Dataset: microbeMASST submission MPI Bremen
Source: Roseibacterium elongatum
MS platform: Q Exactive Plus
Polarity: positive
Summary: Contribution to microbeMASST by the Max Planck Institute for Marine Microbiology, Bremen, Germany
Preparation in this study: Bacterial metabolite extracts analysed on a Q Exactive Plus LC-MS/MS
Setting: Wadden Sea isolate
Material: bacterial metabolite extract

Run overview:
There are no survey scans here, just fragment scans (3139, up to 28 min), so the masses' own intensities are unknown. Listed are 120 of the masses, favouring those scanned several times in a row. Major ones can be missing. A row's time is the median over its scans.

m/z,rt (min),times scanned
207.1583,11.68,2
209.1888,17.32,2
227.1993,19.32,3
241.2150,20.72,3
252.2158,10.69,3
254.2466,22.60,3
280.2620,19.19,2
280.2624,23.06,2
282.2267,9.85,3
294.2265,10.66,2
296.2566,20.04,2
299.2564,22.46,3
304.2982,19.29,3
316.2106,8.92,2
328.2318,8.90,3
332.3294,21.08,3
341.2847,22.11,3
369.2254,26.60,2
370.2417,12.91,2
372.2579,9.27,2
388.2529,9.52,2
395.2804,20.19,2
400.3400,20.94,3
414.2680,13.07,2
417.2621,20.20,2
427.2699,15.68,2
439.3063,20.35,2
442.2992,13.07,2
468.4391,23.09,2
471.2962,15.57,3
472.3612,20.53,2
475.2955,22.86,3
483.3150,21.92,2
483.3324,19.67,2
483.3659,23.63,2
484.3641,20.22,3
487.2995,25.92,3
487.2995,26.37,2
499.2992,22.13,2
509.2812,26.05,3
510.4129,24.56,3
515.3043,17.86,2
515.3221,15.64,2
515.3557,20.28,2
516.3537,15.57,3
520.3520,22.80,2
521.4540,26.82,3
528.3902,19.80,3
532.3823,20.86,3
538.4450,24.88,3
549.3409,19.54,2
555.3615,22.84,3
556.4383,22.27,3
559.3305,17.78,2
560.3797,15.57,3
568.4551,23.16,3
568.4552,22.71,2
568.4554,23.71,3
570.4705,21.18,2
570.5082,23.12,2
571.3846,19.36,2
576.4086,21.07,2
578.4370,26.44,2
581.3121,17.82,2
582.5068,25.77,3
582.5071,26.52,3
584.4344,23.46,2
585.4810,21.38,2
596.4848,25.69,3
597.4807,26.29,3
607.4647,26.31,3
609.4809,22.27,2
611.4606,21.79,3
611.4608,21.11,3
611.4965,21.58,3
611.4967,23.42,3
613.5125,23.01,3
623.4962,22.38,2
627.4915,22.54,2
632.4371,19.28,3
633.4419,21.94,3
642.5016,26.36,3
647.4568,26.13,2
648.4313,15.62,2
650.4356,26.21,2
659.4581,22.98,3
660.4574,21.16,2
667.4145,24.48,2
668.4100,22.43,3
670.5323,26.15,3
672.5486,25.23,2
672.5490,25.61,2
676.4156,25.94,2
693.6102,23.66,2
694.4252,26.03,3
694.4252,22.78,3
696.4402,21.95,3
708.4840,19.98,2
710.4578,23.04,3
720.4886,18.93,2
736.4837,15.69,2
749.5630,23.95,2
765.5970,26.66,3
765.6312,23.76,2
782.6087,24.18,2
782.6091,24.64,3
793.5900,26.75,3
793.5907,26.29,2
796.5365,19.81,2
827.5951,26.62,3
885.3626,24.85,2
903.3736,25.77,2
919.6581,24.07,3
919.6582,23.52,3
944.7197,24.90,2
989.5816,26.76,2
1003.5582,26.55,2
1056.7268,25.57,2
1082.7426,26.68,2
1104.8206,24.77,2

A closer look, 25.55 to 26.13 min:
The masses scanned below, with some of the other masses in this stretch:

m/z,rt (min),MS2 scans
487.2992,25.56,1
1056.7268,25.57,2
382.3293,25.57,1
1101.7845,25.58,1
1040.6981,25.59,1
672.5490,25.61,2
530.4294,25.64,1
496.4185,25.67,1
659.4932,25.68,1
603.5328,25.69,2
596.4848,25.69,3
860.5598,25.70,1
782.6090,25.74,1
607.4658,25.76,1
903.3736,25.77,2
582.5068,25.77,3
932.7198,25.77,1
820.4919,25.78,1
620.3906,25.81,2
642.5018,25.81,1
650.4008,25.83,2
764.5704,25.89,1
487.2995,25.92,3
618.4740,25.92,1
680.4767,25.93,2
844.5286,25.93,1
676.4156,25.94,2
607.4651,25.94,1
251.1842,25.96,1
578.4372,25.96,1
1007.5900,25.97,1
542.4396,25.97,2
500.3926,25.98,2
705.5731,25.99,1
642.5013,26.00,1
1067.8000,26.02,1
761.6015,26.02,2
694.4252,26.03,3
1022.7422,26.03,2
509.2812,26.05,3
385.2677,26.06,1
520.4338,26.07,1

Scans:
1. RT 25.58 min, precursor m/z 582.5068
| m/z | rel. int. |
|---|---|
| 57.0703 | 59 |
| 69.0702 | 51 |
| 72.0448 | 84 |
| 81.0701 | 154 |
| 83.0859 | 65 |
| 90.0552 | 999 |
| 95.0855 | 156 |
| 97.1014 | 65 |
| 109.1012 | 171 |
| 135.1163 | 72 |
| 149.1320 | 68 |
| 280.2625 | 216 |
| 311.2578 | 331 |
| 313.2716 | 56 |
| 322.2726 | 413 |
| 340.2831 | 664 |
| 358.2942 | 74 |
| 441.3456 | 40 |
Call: Ion formula C35H68NO5+; adduct and structure open. Estimated probability 0.97.
Peak assignments:
57.0703 C4H9+
69.0702 C5H9+
72.0448 C3H6NO+
81.0701 C6H9+
83.0859 C6H11+
90.0552 C3H8NO2+
95.0855 C7H11+
97.1014 C7H13+
109.1012 C8H13+
135.1163 C10H15+
149.1320 C11H17+
280.2625 C18H34NO+
311.2578 C19H35O3+
322.2726 C20H36NO2+
340.2831 C20H38NO3+
358.2942 C20H40NO4+

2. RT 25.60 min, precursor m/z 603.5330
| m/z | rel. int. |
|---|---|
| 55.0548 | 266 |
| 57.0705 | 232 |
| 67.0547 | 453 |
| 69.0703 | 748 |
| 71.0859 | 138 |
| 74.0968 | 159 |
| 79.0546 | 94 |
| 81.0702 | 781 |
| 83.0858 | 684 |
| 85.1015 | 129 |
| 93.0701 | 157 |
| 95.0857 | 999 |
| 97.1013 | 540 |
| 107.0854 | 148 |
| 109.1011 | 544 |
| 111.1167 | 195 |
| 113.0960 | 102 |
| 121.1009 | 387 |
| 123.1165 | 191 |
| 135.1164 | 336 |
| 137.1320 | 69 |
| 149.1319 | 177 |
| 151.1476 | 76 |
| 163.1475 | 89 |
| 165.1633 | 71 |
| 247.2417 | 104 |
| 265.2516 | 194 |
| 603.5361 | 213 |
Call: Likely formula C39H72O5 ([M+H-H2O]+, ion C39H71O4+). Estimated probability 0.95. Likely class: Glycerolipids.
Peak assignments:
55.0548 C4H7+
57.0705 C4H9+
67.0547 C5H7+
69.0703 C5H9+
71.0859 C5H11+
79.0546 C6H7+
81.0702 C6H9+
83.0858 C6H11+
85.1015 C6H13+
93.0701 C7H9+
95.0857 C7H11+
97.1013 C7H13+
107.0854 C8H11+
109.1011 C8H13+
111.1167 C8H15+
113.0960 C7H13O+
121.1009 C9H13+
135.1164 C10H15+
137.1320 C10H17+
149.1319 C11H17+
151.1476 C11H19+
163.1475 C12H19+
165.1633 C12H21+
247.2417 C18H31+
265.2516 C18H33O+
603.5361 precursor

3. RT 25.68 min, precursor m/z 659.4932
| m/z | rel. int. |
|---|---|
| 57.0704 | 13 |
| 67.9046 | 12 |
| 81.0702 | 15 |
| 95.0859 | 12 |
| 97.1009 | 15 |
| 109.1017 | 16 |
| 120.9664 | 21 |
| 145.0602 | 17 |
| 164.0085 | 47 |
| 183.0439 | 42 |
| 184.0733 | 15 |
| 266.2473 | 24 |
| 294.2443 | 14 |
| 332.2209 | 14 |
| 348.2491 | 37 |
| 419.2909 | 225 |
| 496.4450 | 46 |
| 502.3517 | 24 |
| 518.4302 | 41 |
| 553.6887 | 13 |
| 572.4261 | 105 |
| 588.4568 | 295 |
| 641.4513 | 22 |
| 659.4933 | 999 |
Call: Tentative composition C37H68N2NaO6+. Another ion of the same compound would help confirm this. Estimated probability 0.72.
Peak assignments:
57.0704 C4H9+
81.0702 C6H9+
95.0859 C7H11+
97.1009 C7H13+
109.1017 C8H13+
145.0602 C5H9N2O3+
164.0085 C6H5NaO4+•
183.0439 C12H7O2+
266.2473 C17H32NO+
332.2209 C20H30NO3+
348.2491 C19H35NNaO3+
419.2909 C24H39N2O4+
502.3517 C28H49NNaO5+ loss of C9H19NO
572.4261 C33H59NNaO5+ loss of C4H9NO
588.4568 C34H63NNaO5+ loss of C3H5NO
659.4933 precursor

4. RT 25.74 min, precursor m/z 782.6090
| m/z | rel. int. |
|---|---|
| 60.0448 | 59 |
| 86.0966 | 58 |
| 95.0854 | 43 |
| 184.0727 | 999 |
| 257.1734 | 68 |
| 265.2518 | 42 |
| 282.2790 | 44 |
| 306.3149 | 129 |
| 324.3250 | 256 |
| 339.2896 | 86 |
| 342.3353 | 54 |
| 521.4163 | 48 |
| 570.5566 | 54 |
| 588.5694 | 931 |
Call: Fragments with one fitting formula: 86.0966 C5H12N+, 60.0448 C2H6NO+.

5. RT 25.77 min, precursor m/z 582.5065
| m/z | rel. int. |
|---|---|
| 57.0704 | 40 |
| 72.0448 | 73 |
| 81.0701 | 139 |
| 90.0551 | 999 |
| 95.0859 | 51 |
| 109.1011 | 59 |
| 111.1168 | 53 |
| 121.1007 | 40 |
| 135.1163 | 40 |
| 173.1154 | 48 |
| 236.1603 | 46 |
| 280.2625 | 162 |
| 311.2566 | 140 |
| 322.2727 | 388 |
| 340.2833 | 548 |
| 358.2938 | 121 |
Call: Likely formula C35H67NO5 ([M+H]+, ion C35H68NO5+). Estimated probability 0.96.
Candidates for C35H67NO5 [M+H]+, with the chance of each:
CC(C)CCCCCCCCCCCC(=O)OC(CCCCCCCCCCCC(C)C)CC(=O)NCCC(=O)O (in silico): 0.14
COC(=O)CNC(=O)CC(CCCCCCCCCCCC(C)C)OC(=O)CCCCCCCCCCCC(C)C (in silico): 0.04
other: 0.82
Peak assignments:
57.0704 C4H9+
72.0448 C3H6NO+
81.0701 C6H9+
90.0551 C3H8NO2+
95.0859 C7H11+
109.1011 C8H13+
111.1168 C8H15+
121.1007 C9H13+
135.1163 C10H15+
280.2625 C18H34NO+
311.2566 C19H35O3+
322.2727 C20H36NO2+
340.2833 C20H38NO3+
358.2938 C20H40NO4+

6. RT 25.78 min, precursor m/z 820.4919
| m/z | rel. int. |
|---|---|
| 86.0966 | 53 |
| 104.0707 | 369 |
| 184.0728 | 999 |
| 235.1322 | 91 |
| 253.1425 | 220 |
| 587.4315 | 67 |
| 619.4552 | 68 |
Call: Fragments with one fitting formula: 104.0707 C4H10NO2+, 86.0966 C5H12N+.

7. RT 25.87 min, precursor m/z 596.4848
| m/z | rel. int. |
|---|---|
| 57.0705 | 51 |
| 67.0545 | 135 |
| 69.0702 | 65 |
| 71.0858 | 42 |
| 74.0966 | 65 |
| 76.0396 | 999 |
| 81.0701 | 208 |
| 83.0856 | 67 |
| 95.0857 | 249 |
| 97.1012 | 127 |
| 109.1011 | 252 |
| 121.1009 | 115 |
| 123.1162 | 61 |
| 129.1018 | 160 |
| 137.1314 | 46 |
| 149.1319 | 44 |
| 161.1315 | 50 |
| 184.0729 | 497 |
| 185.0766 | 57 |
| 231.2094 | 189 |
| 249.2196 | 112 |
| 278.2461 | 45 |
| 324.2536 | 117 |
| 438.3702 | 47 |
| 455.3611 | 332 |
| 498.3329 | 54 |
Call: Fragments with one fitting formula: 129.1018 C6H13N2O+, 121.1009 C9H13+, 109.1011 C8H13+, 97.1012 C7H13+, 95.0857 C7H11+, 83.0856 C6H11+, 81.0701 C6H9+, 76.0396 C2H6NO2+, 74.0966 C4H12N+, 69.0702 C5H9+, 67.0545 C5H7+, 57.0705 C4H9+.

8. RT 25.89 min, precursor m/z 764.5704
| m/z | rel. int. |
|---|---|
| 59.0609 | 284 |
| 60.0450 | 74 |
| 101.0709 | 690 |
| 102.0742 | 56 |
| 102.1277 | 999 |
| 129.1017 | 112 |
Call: Fragments with one fitting formula: 102.1277 C6H16N+, 101.0709 C4H9N2O+, 60.0450 C2H6NO+, 59.0609 C2H7N2+.

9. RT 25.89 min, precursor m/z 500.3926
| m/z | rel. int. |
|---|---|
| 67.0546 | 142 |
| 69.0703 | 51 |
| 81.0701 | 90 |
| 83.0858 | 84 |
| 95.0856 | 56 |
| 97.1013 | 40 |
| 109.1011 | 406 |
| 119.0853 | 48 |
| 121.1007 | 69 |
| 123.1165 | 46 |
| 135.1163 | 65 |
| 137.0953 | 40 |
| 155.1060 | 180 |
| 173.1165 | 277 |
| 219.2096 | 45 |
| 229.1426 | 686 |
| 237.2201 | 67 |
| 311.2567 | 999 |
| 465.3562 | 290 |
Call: Likely formula C28H50O6 ([M+NH4]+, ion C28H54NO6+). Estimated probability 0.97. Likely class: Glycerolipids.
Peak assignments:
67.0546 C5H7+
69.0703 C5H9+
81.0701 C6H9+
83.0858 C6H11+
95.0856 C7H11+
97.1013 C7H13+
109.1011 C8H13+
119.0853 C9H11+
121.1007 C9H13+
135.1163 C10H15+
137.0953 C9H13O+
155.1060 C9H15O2+
173.1165 C9H17O3+
219.2096 C16H27+
229.1426 C12H21O4+
237.2201 C16H29O+
311.2567 C19H35O3+ loss of C9H19NO3
465.3562 C28H49O5+ loss of H2O + NH3

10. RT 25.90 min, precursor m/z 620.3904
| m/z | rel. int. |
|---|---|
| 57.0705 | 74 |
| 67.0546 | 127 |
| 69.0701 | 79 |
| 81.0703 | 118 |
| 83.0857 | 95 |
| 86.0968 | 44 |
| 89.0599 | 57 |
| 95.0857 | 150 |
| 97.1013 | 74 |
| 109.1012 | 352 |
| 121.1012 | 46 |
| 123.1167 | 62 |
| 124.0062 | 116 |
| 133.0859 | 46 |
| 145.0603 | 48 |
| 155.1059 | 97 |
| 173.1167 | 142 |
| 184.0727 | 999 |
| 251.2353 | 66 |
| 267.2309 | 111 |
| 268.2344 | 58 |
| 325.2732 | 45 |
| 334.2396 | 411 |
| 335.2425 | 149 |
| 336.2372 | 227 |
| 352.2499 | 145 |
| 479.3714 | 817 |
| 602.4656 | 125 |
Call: Tentative composition C31H59NO9P+. Estimated probability 0.69.
Peak assignments:
57.0705 C4H9+
67.0546 C5H7+
69.0701 C5H9+
81.0703 C6H9+
83.0857 C6H11+
86.0968 C5H12N+
95.0857 C7H11+
97.1013 C7H13+
109.1012 C8H13+
121.1012 C9H13+
155.1059 C9H15O2+
173.1167 C9H17O3+
184.0727 C5H15NO4P+
267.2309 C17H31O2+
325.2732 C20H37O3+
336.2372 C16H34NO6+
479.3714 C29H51O5+ loss of C2H8NO4P

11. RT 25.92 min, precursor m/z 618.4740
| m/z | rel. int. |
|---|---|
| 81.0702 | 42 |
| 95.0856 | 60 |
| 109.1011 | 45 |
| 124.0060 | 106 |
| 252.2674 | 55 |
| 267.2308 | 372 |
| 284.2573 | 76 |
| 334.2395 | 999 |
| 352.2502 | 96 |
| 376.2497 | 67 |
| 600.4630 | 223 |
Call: Likely formula C34H67NO6S ([M+H]+, ion C34H68NO6S+). Estimated probability 0.93. Likely class: Fatty Acyls.
Candidates for C34H67NO6S [M+H]+, with the chance of each:
CC(C)CCCCCCCCCCCC(=O)CC(=O)NC(CS(=O)(=O)O)C(O)CCCCCCCCCCCC(C)C (in silico): 0.10
other: 0.90
Peak assignments:
81.0702 C6H9+
95.0856 C7H11+
109.1011 C8H13+
124.0060 C2H6NO3S+
252.2674 C17H34N+
267.2308 C17H31O2+
284.2573 C17H34NO2+
334.2395 C17H36NO3S+
352.2502 C17H38NO4S+
376.2497 C19H38NO4S+
600.4630 C34H66NO5S+ loss of H2O

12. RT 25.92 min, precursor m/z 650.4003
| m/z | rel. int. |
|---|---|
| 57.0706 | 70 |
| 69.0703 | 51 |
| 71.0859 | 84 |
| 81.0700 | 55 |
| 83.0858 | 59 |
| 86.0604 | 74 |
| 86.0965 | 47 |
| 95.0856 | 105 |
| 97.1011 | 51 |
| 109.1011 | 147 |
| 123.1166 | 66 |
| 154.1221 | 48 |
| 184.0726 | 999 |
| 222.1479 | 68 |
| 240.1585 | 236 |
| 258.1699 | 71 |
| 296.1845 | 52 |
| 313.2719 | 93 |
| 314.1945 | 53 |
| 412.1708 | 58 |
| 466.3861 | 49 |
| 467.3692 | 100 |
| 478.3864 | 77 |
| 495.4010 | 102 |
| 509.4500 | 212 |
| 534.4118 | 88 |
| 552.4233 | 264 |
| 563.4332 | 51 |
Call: Fragments with one fitting formula: 109.1011 C8H13+, 97.1011 C7H13+, 95.0856 C7H11+, 86.0604 C4H8NO+, 83.0858 C6H11+, 81.0700 C6H9+, 71.0859 C5H11+, 69.0703 C5H9+.

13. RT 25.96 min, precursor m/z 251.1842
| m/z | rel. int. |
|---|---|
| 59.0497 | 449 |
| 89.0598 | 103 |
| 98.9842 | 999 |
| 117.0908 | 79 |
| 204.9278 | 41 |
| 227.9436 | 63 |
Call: Ion formula C12H27O5+; adduct and structure open. Much of the strong signal is not assigned to this ion.

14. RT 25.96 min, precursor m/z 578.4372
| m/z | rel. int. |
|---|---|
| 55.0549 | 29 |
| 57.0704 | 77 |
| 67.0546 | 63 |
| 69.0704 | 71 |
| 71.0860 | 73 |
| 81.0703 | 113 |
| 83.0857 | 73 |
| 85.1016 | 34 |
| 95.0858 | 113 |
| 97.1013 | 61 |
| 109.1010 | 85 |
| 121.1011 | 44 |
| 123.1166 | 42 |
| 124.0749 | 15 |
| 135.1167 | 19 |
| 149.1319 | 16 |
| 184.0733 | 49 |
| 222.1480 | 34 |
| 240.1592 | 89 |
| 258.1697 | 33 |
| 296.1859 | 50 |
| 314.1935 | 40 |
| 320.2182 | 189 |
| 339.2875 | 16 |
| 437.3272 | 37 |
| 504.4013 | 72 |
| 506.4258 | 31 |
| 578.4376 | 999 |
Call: Ranked ion formulas (unconfirmed): C34H60NO6+, score 0.60. If C34H60NO6+: fragment formulas: 437.3272 C26H45O5+, 296.1859 C16H26NO4+, 258.1697 C13H24NO4+, 240.1592 C13H22NO3+, 222.1480 C13H20NO2+, 149.1319 C11H17+, 135.1167 C10H15+, 121.1011 C9H13+, 109.1010 C8H13+, 97.1013 C7H13+, 95.0858 C7H11+, 85.1016 C6H13+, 83.0857 C6H11+, 81.0703 C6H9+, 71.0860 C5H11+, 69.0704 C5H9+, 67.0546 C5H7+, 57.0704 C4H9+, 55.0549 C4H7+.

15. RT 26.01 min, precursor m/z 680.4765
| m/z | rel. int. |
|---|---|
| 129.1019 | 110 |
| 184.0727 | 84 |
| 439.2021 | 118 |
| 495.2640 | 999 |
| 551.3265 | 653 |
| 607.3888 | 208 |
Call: [M+NH4]+ of C42H63O4P; best candidate, uncertain: Tris(2,4-di-tert-butylphenyl)phosphate, CC(C)(C)c1ccc(OP(=O)(Oc2ccc(C(C)(C)C)cc2C(C)(C)C)Oc2ccc(C(C)(C)C)cc2C(C)(C)C)c(C(C)(C)C)c1. Estimated probability 0.62. Likely class: Organic phosphoric acids and derivatives.
Candidates for C42H63O4P [M+NH4]+, with the chance of each:
Tris(2,4-di-tert-butylphenyl)phosphate, CC(C)(C)c1ccc(OP(=O)(Oc2ccc(C(C)(C)C)cc2C(C)(C)C)Oc2ccc(C(C)(C)C)cc2C(C)(C)C)c(C(C)(C)C)c1: 0.62
other: 0.38
Peak assignments:
184.0727 C5H15NO4P+
439.2021 C26H32O4P+
495.2640 C30H40O4P+ loss of C12H27N
551.3265 C34H48O4P+ loss of C8H19N
607.3888 C38H56O4P+ loss of C4H11N

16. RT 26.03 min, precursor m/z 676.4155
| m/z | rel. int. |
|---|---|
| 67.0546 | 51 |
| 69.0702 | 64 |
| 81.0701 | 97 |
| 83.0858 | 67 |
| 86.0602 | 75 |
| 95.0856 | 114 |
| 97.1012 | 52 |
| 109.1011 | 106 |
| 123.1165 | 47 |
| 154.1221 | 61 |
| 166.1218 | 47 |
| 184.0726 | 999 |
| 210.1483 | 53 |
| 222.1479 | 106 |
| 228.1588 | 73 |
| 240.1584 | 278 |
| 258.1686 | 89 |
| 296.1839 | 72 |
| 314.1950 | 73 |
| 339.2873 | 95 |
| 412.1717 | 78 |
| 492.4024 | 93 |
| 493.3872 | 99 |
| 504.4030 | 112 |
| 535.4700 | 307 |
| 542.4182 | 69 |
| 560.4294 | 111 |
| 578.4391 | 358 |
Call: Fragments with one fitting formula: 109.1011 C8H13+, 97.1012 C7H13+, 95.0856 C7H11+, 86.0602 C4H8NO+, 83.0858 C6H11+, 81.0701 C6H9+, 69.0702 C5H9+, 67.0546 C5H7+.

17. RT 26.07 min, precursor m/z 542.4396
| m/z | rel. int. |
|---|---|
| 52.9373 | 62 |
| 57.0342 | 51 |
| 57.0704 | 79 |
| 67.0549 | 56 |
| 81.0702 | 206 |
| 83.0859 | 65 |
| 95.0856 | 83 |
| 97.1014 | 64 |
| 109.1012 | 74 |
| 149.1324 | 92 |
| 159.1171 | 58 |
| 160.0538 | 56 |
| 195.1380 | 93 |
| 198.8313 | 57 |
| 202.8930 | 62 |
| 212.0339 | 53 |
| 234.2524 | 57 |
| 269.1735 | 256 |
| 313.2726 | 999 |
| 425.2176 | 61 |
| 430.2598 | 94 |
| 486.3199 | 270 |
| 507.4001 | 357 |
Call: Tentative composition C31H60NO6+.
Peak assignments:
57.0342 C3H5O+
57.0704 C4H9+
67.0549 C5H7+
81.0702 C6H9+
83.0859 C6H11+
95.0856 C7H11+
97.1014 C7H13+
109.1012 C8H13+
149.1324 C11H17+
159.1171 C12H15+
195.1380 C12H19O2+
269.1735 C15H25O4+
313.2726 C19H37O3+

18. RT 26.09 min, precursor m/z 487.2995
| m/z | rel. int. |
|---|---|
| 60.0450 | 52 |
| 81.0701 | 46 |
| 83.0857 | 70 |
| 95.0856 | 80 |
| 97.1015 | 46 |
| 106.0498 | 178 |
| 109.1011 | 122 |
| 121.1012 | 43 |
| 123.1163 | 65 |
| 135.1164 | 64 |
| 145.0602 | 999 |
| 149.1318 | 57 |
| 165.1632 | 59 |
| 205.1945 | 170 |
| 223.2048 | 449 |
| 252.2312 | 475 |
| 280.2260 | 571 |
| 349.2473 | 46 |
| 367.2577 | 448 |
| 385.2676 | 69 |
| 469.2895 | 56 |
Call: Likely formula C24H42N2O8 ([M+H]+, ion C24H43N2O8+). Estimated probability 0.81.
Peak assignments:
60.0450 C2H6NO+
81.0701 C6H9+
83.0857 C6H11+
95.0856 C7H11+
97.1015 C7H13+
106.0498 C3H8NO3+
109.1011 C8H13+
121.1012 C9H13+
135.1164 C10H15+
145.0602 C5H9N2O3+
149.1318 C11H17+
165.1632 C12H21+
205.1945 C15H25+
223.2048 C15H27O+
252.2312 C16H30NO+
280.2260 C17H30NO2+
349.2473 C20H33N2O3+ loss of C4H10O5
367.2577 C20H35N2O4+ loss of C4H8O4
469.2895 C24H41N2O7+ loss of H2O

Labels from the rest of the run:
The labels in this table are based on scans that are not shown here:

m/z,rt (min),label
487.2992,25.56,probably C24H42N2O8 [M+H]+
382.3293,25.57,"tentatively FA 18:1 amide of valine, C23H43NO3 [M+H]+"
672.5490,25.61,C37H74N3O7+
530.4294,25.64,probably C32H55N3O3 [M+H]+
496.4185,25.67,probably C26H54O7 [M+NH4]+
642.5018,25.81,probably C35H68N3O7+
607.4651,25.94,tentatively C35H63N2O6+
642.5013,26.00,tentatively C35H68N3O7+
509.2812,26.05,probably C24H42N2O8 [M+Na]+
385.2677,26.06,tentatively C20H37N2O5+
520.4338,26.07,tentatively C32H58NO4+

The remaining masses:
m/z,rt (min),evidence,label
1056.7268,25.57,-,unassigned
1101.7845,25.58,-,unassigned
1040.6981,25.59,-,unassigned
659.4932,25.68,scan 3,tentatively C37H68N2NaO6+
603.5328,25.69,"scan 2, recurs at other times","probably C39H72O5 [M+H-H2O]+ (perhaps background, or a peak's tail)"
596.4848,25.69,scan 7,unassigned
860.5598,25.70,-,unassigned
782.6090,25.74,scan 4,unassigned
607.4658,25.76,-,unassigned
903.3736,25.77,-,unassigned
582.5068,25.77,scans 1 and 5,probably C35H67NO5 [M+H]+
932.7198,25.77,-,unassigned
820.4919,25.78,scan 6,unassigned
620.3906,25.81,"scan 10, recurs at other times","tentatively C31H59NO9P+ (perhaps background, or a peak's tail)"
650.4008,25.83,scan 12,unassigned
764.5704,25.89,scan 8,unassigned
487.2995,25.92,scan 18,probably C24H42N2O8 [M+H]+
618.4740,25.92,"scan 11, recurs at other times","probably C34H67NO6S [M+H]+ (perhaps background, or a peak's tail)"
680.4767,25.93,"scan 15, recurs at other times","tentatively Tris(2,4-di-tert-butylphenyl)phosphate, C42H63O4P [M+NH4]+, usually a lab contaminant (perhaps background, or a peak's tail)"
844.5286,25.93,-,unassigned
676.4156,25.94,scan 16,unassigned
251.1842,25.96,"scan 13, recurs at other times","probably C12H27O5+ (the spectrum may be mixed) (perhaps background, or a peak's tail)"
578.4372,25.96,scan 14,unassigned
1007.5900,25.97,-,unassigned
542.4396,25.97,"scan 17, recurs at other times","tentatively C31H60NO6+ (perhaps background, or a peak's tail)"
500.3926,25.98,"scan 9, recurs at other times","probably C28H50O6 [M+NH4]+ (perhaps background, or a peak's tail)"
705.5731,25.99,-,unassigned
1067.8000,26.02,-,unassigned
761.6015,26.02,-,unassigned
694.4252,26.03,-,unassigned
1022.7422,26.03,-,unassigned